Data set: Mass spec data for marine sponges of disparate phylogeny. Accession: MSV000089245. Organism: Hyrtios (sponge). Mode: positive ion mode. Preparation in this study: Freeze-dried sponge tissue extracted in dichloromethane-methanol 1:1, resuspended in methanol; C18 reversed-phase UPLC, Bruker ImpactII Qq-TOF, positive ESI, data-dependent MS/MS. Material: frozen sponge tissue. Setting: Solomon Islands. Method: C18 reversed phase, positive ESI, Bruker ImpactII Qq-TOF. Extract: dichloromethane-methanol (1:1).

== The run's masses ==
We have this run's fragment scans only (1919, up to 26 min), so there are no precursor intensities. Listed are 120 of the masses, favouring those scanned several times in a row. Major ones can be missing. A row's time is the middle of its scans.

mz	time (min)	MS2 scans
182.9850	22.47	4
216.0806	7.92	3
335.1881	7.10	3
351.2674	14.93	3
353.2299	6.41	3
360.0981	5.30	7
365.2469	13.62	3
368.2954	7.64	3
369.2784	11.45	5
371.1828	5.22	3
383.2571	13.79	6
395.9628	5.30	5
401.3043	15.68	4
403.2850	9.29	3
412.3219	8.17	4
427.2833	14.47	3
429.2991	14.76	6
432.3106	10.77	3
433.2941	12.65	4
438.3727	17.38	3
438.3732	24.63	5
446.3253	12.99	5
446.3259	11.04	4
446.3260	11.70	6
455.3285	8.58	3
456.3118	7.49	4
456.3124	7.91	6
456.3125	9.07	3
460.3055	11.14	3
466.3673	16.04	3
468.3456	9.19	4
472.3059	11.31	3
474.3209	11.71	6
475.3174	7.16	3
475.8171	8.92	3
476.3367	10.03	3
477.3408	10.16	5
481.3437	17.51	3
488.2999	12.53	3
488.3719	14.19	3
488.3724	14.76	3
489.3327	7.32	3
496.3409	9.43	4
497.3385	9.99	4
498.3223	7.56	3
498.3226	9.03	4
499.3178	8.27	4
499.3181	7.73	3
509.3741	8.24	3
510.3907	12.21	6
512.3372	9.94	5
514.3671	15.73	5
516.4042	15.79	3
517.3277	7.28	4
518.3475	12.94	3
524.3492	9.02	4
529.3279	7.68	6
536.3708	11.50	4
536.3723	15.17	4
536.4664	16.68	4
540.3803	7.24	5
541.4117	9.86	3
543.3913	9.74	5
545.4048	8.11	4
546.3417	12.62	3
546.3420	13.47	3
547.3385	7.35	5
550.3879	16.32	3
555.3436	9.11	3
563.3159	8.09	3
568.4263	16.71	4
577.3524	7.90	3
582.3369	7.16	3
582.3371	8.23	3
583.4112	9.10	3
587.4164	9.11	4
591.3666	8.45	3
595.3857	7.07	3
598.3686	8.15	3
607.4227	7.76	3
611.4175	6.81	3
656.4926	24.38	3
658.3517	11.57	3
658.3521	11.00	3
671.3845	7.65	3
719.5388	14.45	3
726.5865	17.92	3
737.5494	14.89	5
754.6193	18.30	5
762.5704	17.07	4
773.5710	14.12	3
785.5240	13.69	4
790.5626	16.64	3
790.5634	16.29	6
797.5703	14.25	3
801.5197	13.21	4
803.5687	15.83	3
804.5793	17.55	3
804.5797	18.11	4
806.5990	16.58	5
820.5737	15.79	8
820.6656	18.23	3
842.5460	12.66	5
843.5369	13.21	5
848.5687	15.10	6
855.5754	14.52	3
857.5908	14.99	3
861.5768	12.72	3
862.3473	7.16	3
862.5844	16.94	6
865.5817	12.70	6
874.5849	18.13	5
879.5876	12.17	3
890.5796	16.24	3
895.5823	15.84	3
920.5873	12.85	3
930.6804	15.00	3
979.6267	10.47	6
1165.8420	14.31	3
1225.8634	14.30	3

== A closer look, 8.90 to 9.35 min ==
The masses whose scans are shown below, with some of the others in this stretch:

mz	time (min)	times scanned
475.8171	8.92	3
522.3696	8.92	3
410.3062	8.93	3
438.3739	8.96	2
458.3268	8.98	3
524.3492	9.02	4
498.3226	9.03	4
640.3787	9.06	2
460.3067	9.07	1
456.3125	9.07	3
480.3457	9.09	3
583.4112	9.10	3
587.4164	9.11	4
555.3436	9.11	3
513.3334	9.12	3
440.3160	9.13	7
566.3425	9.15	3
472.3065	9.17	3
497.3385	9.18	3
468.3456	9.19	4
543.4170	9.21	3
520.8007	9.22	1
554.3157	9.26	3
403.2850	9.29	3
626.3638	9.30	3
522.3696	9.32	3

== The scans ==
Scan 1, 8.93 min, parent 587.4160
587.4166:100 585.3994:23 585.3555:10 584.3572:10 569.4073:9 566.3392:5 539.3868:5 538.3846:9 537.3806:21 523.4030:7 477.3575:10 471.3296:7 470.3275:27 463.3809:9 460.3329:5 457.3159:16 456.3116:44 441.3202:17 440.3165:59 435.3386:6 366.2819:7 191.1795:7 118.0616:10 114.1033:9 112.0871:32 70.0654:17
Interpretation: Best ion formula, uncertain: C33H55N4O5+.
Assigned peaks:
- 70.0654 C4H8N+
- 112.0871 C5H10N3+
- 118.0616 C3H8N3O2+
- 440.3165 C28H42NO3+ loss of C5H13N3O2
- 456.3116 C28H42NO4+ loss of C5H13N3O
- 537.3806 C32H49N4O3+
- 569.4073 C33H53N4O4+ loss of H2O
- 587.4166 precursor

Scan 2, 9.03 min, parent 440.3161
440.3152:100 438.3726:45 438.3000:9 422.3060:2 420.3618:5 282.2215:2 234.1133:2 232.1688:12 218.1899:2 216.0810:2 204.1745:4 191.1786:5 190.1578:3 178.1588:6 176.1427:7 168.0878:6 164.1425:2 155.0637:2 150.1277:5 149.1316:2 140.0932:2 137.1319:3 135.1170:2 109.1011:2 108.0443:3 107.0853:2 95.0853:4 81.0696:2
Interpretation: Small ions: 150.1277 C10H16N+, 137.1319 C10H17+, 109.1011 C8H13+, 108.0443 C6H6NO+, 95.0853 C7H11+. No formula scored well. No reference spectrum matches.

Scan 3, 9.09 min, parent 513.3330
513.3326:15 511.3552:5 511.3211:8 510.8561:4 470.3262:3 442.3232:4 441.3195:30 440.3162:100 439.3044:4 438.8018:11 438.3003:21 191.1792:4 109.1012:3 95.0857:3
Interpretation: Best ion formula, uncertain: C30H45N2O5+. Another ion of the same compound would help confirm this.
Assigned peaks:
- 438.3003 C28H40NO3+ loss of C2H5NO2
- 440.3162 C28H42NO3+ loss of C2H3NO2
- 513.3326 precursor

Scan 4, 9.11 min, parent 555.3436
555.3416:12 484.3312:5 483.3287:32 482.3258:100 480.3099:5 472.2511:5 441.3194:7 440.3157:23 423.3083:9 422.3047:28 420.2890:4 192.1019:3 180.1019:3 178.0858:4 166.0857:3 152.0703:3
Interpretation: Best ion formula, uncertain: C32H47N2O6+.
Assigned peaks:
- 422.3047 C28H40NO2+ loss of C4H7NO4
- 440.3157 C28H42NO3+ loss of C4H5NO3
- 480.3099 C30H42NO4+ loss of C2H5NO2
- 482.3258 C30H44NO4+ loss of C2H3NO2
- 555.3416 precursor

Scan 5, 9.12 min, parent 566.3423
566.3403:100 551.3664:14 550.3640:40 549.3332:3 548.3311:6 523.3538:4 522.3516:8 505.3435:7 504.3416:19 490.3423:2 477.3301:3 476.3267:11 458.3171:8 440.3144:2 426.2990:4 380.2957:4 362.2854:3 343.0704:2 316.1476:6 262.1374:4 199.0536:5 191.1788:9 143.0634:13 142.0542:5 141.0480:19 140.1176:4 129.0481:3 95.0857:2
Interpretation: Neutral losses: H2O to 548.3311, CO2 to 522.3516. Small ions: 140.1176 C7H14N3+, 95.0857 C7H11+. No formula scored well. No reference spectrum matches.

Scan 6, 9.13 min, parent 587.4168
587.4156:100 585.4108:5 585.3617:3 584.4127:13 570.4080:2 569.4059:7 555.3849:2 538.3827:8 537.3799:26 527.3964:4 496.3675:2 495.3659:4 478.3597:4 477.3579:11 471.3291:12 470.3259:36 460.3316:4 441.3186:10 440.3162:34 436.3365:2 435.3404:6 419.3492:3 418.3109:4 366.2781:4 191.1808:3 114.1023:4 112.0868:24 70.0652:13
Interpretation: Ion C33H55N4O5+, likely [M+H]+ of C33H54N4O5; structure open.
Assigned peaks:
- 70.0652 C4H8N+
- 112.0868 C5H10N3+
- 114.1023 C5H12N3+
- 366.2781 C25H36NO+
- 440.3162 C28H42NO3+ loss of C5H13N3O2
- 460.3316 C30H42N3O+
- 470.3259 C29H44NO4+ loss of C4H11N3O
- 527.3964 C31H51N4O3+ loss of C2H4O2
- 537.3799 C32H49N4O3+
- 569.4059 C33H53N4O4+ loss of H2O

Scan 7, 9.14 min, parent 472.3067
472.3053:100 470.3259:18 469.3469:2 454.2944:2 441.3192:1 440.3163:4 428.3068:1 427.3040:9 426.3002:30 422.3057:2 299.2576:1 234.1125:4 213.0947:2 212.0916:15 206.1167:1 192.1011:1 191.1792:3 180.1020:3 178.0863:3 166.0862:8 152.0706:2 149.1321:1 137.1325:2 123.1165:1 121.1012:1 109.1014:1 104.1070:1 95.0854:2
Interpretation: Ion C28H42NO5+, likely [M+H]+ of C28H41NO5; structure open.
Assigned peaks:
- 95.0854 C7H11+
- 104.1070 C5H14NO+
- 109.1014 C8H13+
- 121.1012 C9H13+
- 137.1325 C10H17+
- 152.0706 C8H10NO2+
- 166.0862 C9H12NO2+
- 178.0863 C10H12NO2+
- 180.1020 C10H14NO2+
- 192.1011 C11H14NO2+
- 206.1167 C12H16NO2+
- 212.0916 C10H14NO4+
- 234.1125 C13H16NO3+
- 299.2576 C18H35O3+ loss of C10H7NO2
- 426.3002 C27H40NO3+ loss of CH2O2
- 454.2944 C28H40NO4+ loss of H2O
- 472.3053 precursor

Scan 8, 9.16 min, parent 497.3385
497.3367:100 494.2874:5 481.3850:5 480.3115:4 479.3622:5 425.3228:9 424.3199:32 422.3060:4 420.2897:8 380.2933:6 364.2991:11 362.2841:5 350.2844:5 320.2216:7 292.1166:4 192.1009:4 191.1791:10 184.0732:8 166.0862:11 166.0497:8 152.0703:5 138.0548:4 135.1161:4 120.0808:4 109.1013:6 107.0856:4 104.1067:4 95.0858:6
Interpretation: Neutral losses: NH3 to 480.3115, C2H5NO2 to 422.3060. Small ions: 152.0703 C8H10NO2+, 138.0548 C7H8NO2+, 135.1161 C10H15+, 120.0808 C8H10N+, 109.1013 C8H13+, 107.0856 C8H11+, 104.1067 C5H14NO+, 95.0858 C7H11+. Ranked ion formulas (unconfirmed): C30H45N2O4+, score 0.21. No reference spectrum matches.

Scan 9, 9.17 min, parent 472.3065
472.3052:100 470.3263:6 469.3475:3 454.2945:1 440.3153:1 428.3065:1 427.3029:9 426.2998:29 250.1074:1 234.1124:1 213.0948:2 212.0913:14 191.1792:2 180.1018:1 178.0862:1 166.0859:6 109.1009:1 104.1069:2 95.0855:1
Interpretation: Ion C28H42NO5+, likely [M+H]+ of C28H41NO5; structure open.
Assigned peaks:
- 95.0855 C7H11+
- 104.1069 C5H14NO+
- 166.0859 C9H12NO2+
- 212.0913 C10H14NO4+
- 234.1124 C13H16NO3+
- 426.2998 C27H40NO3+ loss of CH2O2
- 454.2945 C28H40NO4+ loss of H2O
- 472.3052 precursor

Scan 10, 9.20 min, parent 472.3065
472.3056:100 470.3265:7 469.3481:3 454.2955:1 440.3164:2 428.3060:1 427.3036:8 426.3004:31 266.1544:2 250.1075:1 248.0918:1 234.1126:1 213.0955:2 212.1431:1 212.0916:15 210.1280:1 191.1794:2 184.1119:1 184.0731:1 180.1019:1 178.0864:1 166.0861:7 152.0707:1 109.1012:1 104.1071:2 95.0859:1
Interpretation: Ion C28H42NO5+, likely [M+H]+ of C28H41NO5; structure open.
Assigned peaks:
- 95.0859 C7H11+
- 104.1071 C5H14NO+
- 166.0861 C9H12NO2+
- 180.1019 C10H14NO2+
- 212.0916 C10H14NO4+
- 234.1126 C13H16NO3+
- 266.1544 C18H20NO+
- 426.3004 C27H40NO3+ loss of CH2O2
- 454.2955 C28H40NO4+ loss of H2O
- 472.3056 precursor

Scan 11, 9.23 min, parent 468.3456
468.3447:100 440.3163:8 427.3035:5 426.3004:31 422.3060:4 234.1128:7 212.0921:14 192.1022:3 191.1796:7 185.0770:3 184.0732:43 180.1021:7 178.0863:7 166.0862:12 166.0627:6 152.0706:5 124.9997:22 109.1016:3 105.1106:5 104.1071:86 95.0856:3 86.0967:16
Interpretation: Likely the lipid LPC O-15:0 (C23H50NO6P, [M+H]+).
Assigned peaks:
- 86.0967 C5H12N+
- 104.1071 C5H14NO+
- 124.9997 C2H6O4P+
- 152.0706 C8H10NO2+
- 166.0627 C5H13NO3P+
- 166.0862 C9H12NO2+
- 178.0863 C10H12NO2+
- 180.1021 C10H14NO2+
- 184.0732 C5H15NO4P+
- 468.3447 precursor

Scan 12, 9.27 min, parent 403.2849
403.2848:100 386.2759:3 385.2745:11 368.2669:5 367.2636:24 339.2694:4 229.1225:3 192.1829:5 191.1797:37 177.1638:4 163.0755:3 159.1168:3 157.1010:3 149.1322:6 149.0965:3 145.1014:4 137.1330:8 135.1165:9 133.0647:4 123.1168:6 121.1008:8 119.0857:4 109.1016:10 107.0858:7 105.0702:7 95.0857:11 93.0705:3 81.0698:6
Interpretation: Ion C25H39O4+, likely [M+H]+ of C25H38O4; structure open.
Assigned peaks:
- 81.0698 C6H9+
- 93.0705 C7H9+
- 95.0857 C7H11+
- 105.0702 C8H9+
- 107.0858 C8H11+
- 109.1016 C8H13+
- 119.0857 C9H11+
- 121.1008 C9H13+
- 123.1168 C9H15+
- 133.0647 C9H9O+
- 135.1165 C10H15+
- 137.1330 C10H17+
- 145.1014 C11H13+
- 149.0965 C10H13O+
- 149.1322 C11H17+
- 157.1010 C12H13+
- 159.1168 C12H15+
- 163.0755 C10H11O2+
- 177.1638 C13H21+
- 229.1225 C15H17O2+ loss of C10H22O2
- 367.2636 C25H35O2+ loss of 2 H2O
- 385.2745 C25H37O3+ loss of H2O
- 403.2848 precursor

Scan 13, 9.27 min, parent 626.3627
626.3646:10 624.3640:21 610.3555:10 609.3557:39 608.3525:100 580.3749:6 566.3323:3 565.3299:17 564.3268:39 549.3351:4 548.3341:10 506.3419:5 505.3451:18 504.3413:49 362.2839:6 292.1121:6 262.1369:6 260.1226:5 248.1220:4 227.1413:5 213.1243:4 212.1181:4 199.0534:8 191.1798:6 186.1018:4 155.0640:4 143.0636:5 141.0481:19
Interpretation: Best ion formula, uncertain: C35H52N3O5S+.
Assigned peaks:
- 141.0481 C6H9N2S+
- 143.0636 C6H11N2S+
- 155.0640 C7H11N2S+
- 186.1018 C11H12N3+
- 212.1181 C13H14N3+
- 248.1220 C13H18N3S+
- 260.1226 C10H18N3O5+
- 262.1369 C14H20N3S+
- 548.3341 C34H46NO5+ loss of CH6N2S
- 564.3268 C33H46N3O3S+ loss of C2H6O2
- 580.3749 C34H50N3O5+ loss of CH2S
- 608.3525 C35H50N3O4S+ loss of H2O
- 626.3646 precursor

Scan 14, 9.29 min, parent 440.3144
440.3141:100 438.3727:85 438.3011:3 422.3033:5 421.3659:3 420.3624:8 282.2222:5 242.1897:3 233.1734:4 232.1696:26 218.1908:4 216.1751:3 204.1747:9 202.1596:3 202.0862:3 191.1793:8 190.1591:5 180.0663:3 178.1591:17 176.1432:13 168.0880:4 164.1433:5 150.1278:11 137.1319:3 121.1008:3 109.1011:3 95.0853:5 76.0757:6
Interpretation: Small ions: 164.1433 C11H18N+, 150.1278 C10H16N+, 95.0853 C7H11+, 76.0757 C3H10NO+. No formula scored well. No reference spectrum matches.

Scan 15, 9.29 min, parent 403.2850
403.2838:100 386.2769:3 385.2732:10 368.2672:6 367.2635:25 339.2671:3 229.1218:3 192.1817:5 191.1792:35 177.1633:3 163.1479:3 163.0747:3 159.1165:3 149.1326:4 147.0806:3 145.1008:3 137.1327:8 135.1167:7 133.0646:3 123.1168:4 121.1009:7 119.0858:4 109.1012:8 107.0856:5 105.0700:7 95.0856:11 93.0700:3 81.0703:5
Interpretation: Ion C25H39O4+, likely [M+H]+ of C25H38O4; structure open.
Assigned peaks:
- 81.0703 C6H9+
- 93.0700 C7H9+
- 95.0856 C7H11+
- 105.0700 C8H9+
- 107.0856 C8H11+
- 109.1012 C8H13+
- 119.0858 C9H11+
- 121.1009 C9H13+
- 123.1168 C9H15+
- 133.0646 C9H9O+
- 135.1167 C10H15+
- 137.1327 C10H17+
- 145.1008 C11H13+
- 147.0806 C10H11O+
- 149.1326 C11H17+
- 159.1165 C12H15+
- 163.0747 C10H11O2+
- 163.1479 C12H19+
- 177.1633 C13H21+
- 229.1218 C15H17O2+ loss of C10H22O2
- 339.2671 C24H35O+ loss of CH2O2 + H2O
- 367.2635 C25H35O2+ loss of 2 H2O
- 385.2732 C25H37O3+ loss of H2O
- 403.2838 precursor

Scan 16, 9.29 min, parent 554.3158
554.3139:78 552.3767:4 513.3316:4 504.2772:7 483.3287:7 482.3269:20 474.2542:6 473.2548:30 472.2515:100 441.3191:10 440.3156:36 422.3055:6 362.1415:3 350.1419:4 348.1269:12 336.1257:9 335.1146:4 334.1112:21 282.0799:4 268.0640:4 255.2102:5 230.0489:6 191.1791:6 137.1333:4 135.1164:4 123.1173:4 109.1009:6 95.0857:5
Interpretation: Small ions: 109.1009 C8H13+, 95.0857 C7H11+. No formula scored well. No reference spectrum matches.

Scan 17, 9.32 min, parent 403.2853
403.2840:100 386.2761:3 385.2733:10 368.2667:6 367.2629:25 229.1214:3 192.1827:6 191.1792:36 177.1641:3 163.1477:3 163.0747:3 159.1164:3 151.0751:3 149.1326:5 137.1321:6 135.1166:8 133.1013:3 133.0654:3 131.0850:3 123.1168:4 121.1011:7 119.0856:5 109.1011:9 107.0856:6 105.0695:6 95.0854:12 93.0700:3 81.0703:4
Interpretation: Ion C25H39O4+, likely [M+H]+ of C25H38O4; structure open.
Assigned peaks:
- 81.0703 C6H9+
- 93.0700 C7H9+
- 95.0854 C7H11+
- 105.0695 C8H9+
- 107.0856 C8H11+
- 109.1011 C8H13+
- 119.0856 C9H11+
- 121.1011 C9H13+
- 123.1168 C9H15+
- 131.0850 C10H11+
- 133.0654 C9H9O+
- 133.1013 C10H13+
- 135.1166 C10H15+
- 137.1321 C10H17+
- 149.1326 C11H17+
- 151.0751 C9H11O2+
- 159.1164 C12H15+
- 163.0747 C10H11O2+
- 163.1477 C12H19+
- 177.1641 C13H21+
- 229.1214 C15H17O2+ loss of C10H22O2
- 367.2629 C25H35O2+ loss of 2 H2O
- 385.2733 C25H37O3+ loss of H2O
- 403.2840 precursor

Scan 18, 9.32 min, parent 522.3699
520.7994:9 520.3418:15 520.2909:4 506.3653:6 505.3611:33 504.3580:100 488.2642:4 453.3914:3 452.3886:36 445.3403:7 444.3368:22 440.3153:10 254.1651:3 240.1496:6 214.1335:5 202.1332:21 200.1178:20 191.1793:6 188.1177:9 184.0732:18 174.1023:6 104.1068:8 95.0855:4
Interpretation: Neutral losses: H2O to 504.3580. Small ions: 104.1068 C5H14NO+. No formula scored well. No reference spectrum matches.

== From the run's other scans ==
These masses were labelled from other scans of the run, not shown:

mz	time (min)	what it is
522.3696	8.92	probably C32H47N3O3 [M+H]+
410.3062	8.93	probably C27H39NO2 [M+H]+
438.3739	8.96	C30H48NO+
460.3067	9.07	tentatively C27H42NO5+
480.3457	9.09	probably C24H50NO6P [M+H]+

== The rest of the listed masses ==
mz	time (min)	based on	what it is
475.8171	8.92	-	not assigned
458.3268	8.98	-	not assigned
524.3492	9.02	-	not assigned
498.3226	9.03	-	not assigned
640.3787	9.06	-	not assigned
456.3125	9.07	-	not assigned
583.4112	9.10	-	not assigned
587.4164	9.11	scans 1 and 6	probably C33H54N4O5 [M+H]+
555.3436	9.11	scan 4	tentatively C32H47N2O6+
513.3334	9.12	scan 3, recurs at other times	tentatively C30H45N2O5+ (perhaps background, or a peak's tail)
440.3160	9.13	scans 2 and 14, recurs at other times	not assigned (perhaps background, or a peak's tail)
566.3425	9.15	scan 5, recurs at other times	not assigned (perhaps background, or a peak's tail)
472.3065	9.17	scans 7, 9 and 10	probably C28H41NO5 [M+H]+
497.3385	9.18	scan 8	not assigned
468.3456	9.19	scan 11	likely LPC O-15:0, C23H50NO6P [M+H]+
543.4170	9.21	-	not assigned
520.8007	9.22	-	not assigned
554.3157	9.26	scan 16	not assigned
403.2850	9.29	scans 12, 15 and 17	probably C25H38O4 [M+H]+
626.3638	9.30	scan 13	tentatively C35H52N3O5S+
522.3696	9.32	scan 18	not assigned